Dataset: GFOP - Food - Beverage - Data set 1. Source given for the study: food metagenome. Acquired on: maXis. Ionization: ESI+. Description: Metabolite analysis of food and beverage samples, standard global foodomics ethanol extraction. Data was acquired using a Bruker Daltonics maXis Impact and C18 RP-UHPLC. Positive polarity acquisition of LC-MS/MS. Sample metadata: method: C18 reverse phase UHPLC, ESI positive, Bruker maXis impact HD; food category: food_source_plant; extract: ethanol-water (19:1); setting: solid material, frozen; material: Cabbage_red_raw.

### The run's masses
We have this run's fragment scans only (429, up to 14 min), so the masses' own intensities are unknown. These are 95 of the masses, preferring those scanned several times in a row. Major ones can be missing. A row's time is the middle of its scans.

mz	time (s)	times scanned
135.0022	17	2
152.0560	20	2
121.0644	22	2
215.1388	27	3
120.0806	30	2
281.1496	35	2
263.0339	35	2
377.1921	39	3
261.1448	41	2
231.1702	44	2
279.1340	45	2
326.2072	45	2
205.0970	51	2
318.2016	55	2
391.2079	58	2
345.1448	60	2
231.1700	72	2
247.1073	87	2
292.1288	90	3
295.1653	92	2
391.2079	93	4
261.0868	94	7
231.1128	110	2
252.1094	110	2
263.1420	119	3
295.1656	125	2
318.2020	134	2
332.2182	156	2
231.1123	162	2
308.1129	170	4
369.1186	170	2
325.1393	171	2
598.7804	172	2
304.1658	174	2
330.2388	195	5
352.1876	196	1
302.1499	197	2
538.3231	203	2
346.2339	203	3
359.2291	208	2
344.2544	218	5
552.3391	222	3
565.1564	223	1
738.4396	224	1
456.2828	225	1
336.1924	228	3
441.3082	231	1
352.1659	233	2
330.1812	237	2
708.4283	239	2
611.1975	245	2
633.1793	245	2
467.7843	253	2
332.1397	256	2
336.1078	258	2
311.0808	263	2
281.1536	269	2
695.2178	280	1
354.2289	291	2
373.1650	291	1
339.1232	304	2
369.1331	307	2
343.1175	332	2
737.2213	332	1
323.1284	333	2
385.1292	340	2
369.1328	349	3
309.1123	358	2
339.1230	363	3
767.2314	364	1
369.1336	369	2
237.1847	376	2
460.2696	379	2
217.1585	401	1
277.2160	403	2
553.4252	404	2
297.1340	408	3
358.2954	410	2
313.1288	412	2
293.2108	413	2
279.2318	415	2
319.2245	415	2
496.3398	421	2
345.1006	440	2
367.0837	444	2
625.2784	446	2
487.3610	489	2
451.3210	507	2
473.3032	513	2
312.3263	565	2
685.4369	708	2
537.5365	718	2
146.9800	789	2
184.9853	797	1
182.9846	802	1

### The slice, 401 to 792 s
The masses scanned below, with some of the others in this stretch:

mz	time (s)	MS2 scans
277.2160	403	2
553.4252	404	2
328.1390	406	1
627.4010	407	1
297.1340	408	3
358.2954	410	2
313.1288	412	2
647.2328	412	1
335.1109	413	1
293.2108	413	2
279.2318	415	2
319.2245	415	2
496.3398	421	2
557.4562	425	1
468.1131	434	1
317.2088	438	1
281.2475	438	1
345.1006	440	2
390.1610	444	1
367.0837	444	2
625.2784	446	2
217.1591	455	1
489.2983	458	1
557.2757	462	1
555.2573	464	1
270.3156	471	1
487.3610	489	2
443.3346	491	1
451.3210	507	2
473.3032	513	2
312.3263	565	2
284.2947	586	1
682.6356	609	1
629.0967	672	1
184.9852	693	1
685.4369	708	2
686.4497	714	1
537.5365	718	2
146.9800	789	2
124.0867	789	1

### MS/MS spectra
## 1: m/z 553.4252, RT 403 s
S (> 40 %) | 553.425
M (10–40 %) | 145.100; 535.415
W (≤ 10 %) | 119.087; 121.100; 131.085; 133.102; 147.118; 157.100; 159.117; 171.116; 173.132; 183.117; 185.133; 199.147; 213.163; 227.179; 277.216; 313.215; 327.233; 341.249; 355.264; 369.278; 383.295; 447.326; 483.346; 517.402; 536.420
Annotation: Tentative composition C36H57O4+. Confidence 0.69.
Peak formulas, by exact mass: 131.085: C10H11+ | 145.100: C11H13+ | 147.118: C11H15+ | 157.100: C12H13+ | 159.117: C12H15+ | 171.116: C13H15+ | 173.132: C13H17+ | 183.117: C14H15+ | 185.133: C14H17+ | 199.147: C15H19+ | 213.163: C16H21+ | 227.179: C17H23+ | 277.216: C18H29O2+ | 313.215: C21H29O2+ | 369.278: C25H37O2+ | 383.295: C26H39O2+ | 483.346: C31H47O4+ (loss of C5H10) | 517.402: C36H53O2+ (loss of 2 H2O) | 535.415: C36H55O3+ (loss of H2O) | 553.425: precursor

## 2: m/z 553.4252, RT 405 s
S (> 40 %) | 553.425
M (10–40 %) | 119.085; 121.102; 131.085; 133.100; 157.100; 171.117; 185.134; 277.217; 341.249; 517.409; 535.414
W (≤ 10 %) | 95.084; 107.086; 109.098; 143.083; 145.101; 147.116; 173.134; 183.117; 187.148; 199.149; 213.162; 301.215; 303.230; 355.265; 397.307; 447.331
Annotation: The ion is C36H57O4+.

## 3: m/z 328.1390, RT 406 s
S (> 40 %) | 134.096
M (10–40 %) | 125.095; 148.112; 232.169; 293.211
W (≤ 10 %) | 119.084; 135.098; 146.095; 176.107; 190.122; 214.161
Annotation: Tentative composition C15H22NO7+. Confidence 0.80.
Peak formulas, by exact mass: 125.095: C8H13O+ | 134.096: C9H12N+ | 148.112: C10H14N+ | 176.107: C11H14NO+ | 190.122: C12H16NO+

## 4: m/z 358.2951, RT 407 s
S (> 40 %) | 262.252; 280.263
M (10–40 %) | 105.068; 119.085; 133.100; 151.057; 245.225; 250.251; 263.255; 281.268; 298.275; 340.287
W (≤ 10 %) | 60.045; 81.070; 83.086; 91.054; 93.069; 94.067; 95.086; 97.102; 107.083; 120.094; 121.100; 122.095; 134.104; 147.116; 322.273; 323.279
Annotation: Ranked ion formulas (unconfirmed): C20H40NO4+ 0.92. Top candidate: [M+H]+ of C20H39NO4. Assuming C20H40NO4+: fragments: 322.273 C20H36NO2+, 280.263 C18H34NO+, 262.252 C18H32N+, 245.225 C18H29+, 147.116 C11H15+, 133.100 C10H13+, 119.085 C9H11+, 93.069 C7H9+, 91.054 C7H7+, 83.086 C6H11+, 81.070 C6H9+.

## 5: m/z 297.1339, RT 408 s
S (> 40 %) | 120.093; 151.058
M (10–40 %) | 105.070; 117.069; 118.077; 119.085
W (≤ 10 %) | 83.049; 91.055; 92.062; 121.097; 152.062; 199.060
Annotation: Precursor loses C6H12O6 to 117.069. Low-mass fragments fit 117.069 C9H9+, 105.070 C8H9+, 83.049 C5H7O+.

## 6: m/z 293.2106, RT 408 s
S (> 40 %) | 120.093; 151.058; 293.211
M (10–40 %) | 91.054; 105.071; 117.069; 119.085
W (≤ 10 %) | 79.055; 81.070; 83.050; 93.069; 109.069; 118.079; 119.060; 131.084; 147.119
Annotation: Tentative composition C18H29O3+. A better scan would help confirm this. Confidence 0.80.
Peak formulas, by exact mass: 81.070: C6H9+ | 91.054: C7H7+ | 93.069: C7H9+ | 105.071: C8H9+ | 117.069: C9H9+ | 119.085: C9H11+ | 120.093: C9H12+• | 293.211: precursor

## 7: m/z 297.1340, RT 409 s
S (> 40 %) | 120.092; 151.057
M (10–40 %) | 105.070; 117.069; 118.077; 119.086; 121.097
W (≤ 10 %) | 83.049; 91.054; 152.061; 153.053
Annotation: Precursor loses C6H12O6 to 117.069. Low-mass fragments fit 119.086 C9H11+, 117.069 C9H9+, 105.070 C8H9+, 91.054 C7H7+, 83.049 C5H7O+.

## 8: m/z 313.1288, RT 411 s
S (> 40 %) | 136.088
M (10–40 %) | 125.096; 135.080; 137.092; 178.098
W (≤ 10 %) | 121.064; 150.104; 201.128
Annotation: Ranked ion formulas (unconfirmed): C15H21O7+ 0.41. Low-mass fragments fit 135.080 C9H11O+, 125.096 C8H13O+.

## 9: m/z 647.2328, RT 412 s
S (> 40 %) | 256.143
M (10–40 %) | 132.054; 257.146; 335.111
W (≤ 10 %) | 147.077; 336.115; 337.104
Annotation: Ranked ion formulas (unconfirmed): C31H36N4NaO10+ 0.09.

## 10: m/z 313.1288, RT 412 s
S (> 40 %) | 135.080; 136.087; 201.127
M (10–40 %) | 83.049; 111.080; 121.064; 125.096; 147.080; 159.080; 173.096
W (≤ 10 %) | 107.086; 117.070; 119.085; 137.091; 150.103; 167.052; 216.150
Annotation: Low-mass fragments fit 135.080 C9H11O+, 125.096 C8H13O+, 121.064 C8H9O+, 111.080 C7H11O+, 83.049 C5H7O+.

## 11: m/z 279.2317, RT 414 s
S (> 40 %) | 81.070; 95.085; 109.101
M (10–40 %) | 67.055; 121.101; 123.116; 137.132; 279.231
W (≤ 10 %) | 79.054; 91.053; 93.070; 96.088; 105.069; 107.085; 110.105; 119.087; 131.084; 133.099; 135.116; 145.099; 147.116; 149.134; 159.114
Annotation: Probably FA 18:3, C18H30O2, as [M+H]+. Confidence 0.82.
Peak formulas, by exact mass: 67.055: C5H7+ | 79.054: C6H7+ | 81.070: C6H9+ | 91.053: C7H7+ | 93.070: C7H9+ | 95.085: C7H11+ | 105.069: C8H9+ | 107.085: C8H11+ | 109.101: C8H13+ | 121.101: C9H13+ | 123.116: C9H15+ | 137.132: C10H17+ | 147.116: C11H15+ | 279.231: precursor

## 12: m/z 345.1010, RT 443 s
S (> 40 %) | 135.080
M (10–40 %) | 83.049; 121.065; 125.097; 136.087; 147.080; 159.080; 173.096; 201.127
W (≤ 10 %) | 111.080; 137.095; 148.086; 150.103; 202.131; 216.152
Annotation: Low-mass fragments fit 136.087 C7H10N3+, 135.080 C9H11O+, 121.065 C8H9O+, 111.080 C7H11O+, 83.049 C5H7O+.

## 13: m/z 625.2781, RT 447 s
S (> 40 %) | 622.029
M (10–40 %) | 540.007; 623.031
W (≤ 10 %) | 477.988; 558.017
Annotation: Tentative composition C36H42NaO8+. Another ion of the same compound would help confirm this. Some main peaks are unassigned, so the spectrum may be mixed.

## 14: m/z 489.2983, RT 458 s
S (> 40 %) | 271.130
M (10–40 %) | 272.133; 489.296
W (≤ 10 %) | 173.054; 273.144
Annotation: C30H42NaO4+; most likely C30H42O4 as [M+Na]+. No structure assigned. Confidence 0.85.
Peak formulas, by exact mass: 271.130: C15H20NaO3+ | 489.296: precursor

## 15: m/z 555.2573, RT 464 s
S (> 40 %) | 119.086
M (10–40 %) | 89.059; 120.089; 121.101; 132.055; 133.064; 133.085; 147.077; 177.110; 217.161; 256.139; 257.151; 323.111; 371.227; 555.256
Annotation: Low-mass fragments fit 133.085 C6H13O3+, 132.055 C7H6N3+, 121.101 C9H13+. Commonly read as 133.085 (polyethylene glycol unit), though other structures fit.

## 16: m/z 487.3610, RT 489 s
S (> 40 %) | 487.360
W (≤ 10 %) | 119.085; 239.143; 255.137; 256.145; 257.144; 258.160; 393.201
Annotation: Tentative composition C25H52NaO7+. Another ion of the same compound would help confirm this.

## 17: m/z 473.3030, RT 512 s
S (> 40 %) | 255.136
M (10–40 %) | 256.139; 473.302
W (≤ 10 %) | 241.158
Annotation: Tentative composition C30H42NaO3+. Confidence 0.58.
Peak formulas, by exact mass: 241.158: C17H21O+ | 255.136: C15H20NaO2+ | 473.302: precursor

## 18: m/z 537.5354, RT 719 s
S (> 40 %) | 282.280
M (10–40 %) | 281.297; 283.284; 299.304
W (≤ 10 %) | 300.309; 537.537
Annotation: Tentative composition C34H69N2O2+. A better scan would help confirm this.

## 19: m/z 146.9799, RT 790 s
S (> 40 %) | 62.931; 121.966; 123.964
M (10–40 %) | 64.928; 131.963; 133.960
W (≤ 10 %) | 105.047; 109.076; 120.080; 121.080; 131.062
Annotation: Likely inorganic or metal-containing ion. Confidence 0.80.

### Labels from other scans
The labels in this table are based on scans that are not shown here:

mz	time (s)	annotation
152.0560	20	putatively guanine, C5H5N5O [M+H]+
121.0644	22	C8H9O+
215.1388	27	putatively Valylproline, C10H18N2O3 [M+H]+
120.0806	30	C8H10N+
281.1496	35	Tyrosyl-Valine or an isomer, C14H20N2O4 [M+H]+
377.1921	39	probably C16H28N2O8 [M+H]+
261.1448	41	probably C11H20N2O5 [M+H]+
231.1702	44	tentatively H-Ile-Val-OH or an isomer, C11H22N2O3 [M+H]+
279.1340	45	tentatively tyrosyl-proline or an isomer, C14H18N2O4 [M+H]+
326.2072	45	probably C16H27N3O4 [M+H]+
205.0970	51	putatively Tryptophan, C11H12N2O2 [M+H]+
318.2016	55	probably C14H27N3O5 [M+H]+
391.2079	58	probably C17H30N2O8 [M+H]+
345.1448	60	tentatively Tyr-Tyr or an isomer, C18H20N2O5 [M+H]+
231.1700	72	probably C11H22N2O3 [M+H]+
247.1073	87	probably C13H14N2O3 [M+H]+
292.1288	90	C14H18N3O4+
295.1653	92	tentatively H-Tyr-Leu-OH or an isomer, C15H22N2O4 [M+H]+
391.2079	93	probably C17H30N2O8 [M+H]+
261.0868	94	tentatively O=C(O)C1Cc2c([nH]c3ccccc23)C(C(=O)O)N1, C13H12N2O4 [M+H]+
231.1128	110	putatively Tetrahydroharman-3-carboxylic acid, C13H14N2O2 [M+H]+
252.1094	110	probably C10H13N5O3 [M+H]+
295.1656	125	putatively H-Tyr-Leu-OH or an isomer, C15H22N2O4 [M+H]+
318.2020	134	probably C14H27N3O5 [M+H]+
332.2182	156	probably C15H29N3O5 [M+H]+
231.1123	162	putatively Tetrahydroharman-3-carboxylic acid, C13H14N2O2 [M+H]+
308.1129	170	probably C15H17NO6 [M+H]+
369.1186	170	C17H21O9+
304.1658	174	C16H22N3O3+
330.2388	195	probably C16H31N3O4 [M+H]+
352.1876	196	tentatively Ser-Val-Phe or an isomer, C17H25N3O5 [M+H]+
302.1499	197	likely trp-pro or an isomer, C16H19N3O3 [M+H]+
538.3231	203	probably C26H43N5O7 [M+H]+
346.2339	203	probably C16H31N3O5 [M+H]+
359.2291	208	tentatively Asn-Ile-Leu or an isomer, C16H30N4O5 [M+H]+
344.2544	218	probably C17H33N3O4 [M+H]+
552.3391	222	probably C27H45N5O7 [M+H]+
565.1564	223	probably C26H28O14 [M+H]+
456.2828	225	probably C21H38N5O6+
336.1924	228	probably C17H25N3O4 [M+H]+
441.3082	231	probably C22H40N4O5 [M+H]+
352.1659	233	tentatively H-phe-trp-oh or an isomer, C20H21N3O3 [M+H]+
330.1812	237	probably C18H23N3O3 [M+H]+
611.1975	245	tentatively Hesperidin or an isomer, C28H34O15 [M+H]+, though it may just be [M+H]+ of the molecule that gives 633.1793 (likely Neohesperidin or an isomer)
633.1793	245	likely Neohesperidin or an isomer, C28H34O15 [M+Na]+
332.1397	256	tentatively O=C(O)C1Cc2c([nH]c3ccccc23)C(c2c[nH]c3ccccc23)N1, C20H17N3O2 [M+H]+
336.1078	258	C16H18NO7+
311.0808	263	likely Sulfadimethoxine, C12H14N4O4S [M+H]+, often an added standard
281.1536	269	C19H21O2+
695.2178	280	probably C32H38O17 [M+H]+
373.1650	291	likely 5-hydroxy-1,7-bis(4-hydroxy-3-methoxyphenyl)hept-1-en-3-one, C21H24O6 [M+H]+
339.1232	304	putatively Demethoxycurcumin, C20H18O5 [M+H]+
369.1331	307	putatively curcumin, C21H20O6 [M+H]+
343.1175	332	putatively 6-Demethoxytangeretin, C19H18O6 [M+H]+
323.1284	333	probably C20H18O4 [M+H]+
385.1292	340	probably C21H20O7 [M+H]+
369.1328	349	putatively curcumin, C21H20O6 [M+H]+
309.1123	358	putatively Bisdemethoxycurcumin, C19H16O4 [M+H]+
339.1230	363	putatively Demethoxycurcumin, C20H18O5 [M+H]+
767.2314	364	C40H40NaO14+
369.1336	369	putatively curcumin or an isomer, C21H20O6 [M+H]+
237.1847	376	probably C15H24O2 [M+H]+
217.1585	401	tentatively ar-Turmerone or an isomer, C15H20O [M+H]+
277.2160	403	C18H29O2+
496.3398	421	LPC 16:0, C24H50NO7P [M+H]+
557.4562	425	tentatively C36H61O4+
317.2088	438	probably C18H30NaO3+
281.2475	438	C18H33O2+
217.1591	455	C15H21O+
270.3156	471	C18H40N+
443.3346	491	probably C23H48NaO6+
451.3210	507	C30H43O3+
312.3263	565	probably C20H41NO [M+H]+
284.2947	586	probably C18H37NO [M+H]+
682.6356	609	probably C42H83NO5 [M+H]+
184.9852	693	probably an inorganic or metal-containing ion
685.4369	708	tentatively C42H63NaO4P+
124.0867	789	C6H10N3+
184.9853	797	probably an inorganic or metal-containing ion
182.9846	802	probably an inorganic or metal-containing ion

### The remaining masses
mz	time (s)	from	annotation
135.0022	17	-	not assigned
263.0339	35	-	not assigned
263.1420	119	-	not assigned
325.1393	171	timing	probably [M+NH4]+ of the molecule that gives 308.1129 (C15H17NO6)
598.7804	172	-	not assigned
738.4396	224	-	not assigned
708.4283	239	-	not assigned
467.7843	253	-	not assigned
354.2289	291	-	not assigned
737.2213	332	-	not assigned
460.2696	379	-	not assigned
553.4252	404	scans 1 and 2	tentatively C36H57O4+
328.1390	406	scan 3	tentatively C15H22NO7+
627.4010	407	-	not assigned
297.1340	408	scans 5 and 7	not assigned
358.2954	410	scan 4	not assigned
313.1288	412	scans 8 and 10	not assigned
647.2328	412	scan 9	not assigned
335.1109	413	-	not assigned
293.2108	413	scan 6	tentatively C18H29O3+
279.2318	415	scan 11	likely FA 18:3, C18H30O2 [M+H]+
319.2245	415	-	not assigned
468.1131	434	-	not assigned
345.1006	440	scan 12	not assigned
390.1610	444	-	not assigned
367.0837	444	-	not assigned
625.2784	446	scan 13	tentatively C36H42NaO8+ (the spectrum may be mixed)
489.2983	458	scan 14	probably C30H42O4 [M+Na]+
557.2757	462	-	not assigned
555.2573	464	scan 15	not assigned
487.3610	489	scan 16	tentatively C25H52NaO7+
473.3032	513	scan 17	tentatively C30H42NaO3+
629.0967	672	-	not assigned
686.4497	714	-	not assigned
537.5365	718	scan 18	tentatively C34H69N2O2+
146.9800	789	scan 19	probably an inorganic or metal-containing ion

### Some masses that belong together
- At 170 s, 2 masses probably come from one molecule, C15H17NO6: 308.1129 [M+H]+ and 325.1393 [M+NH4]+.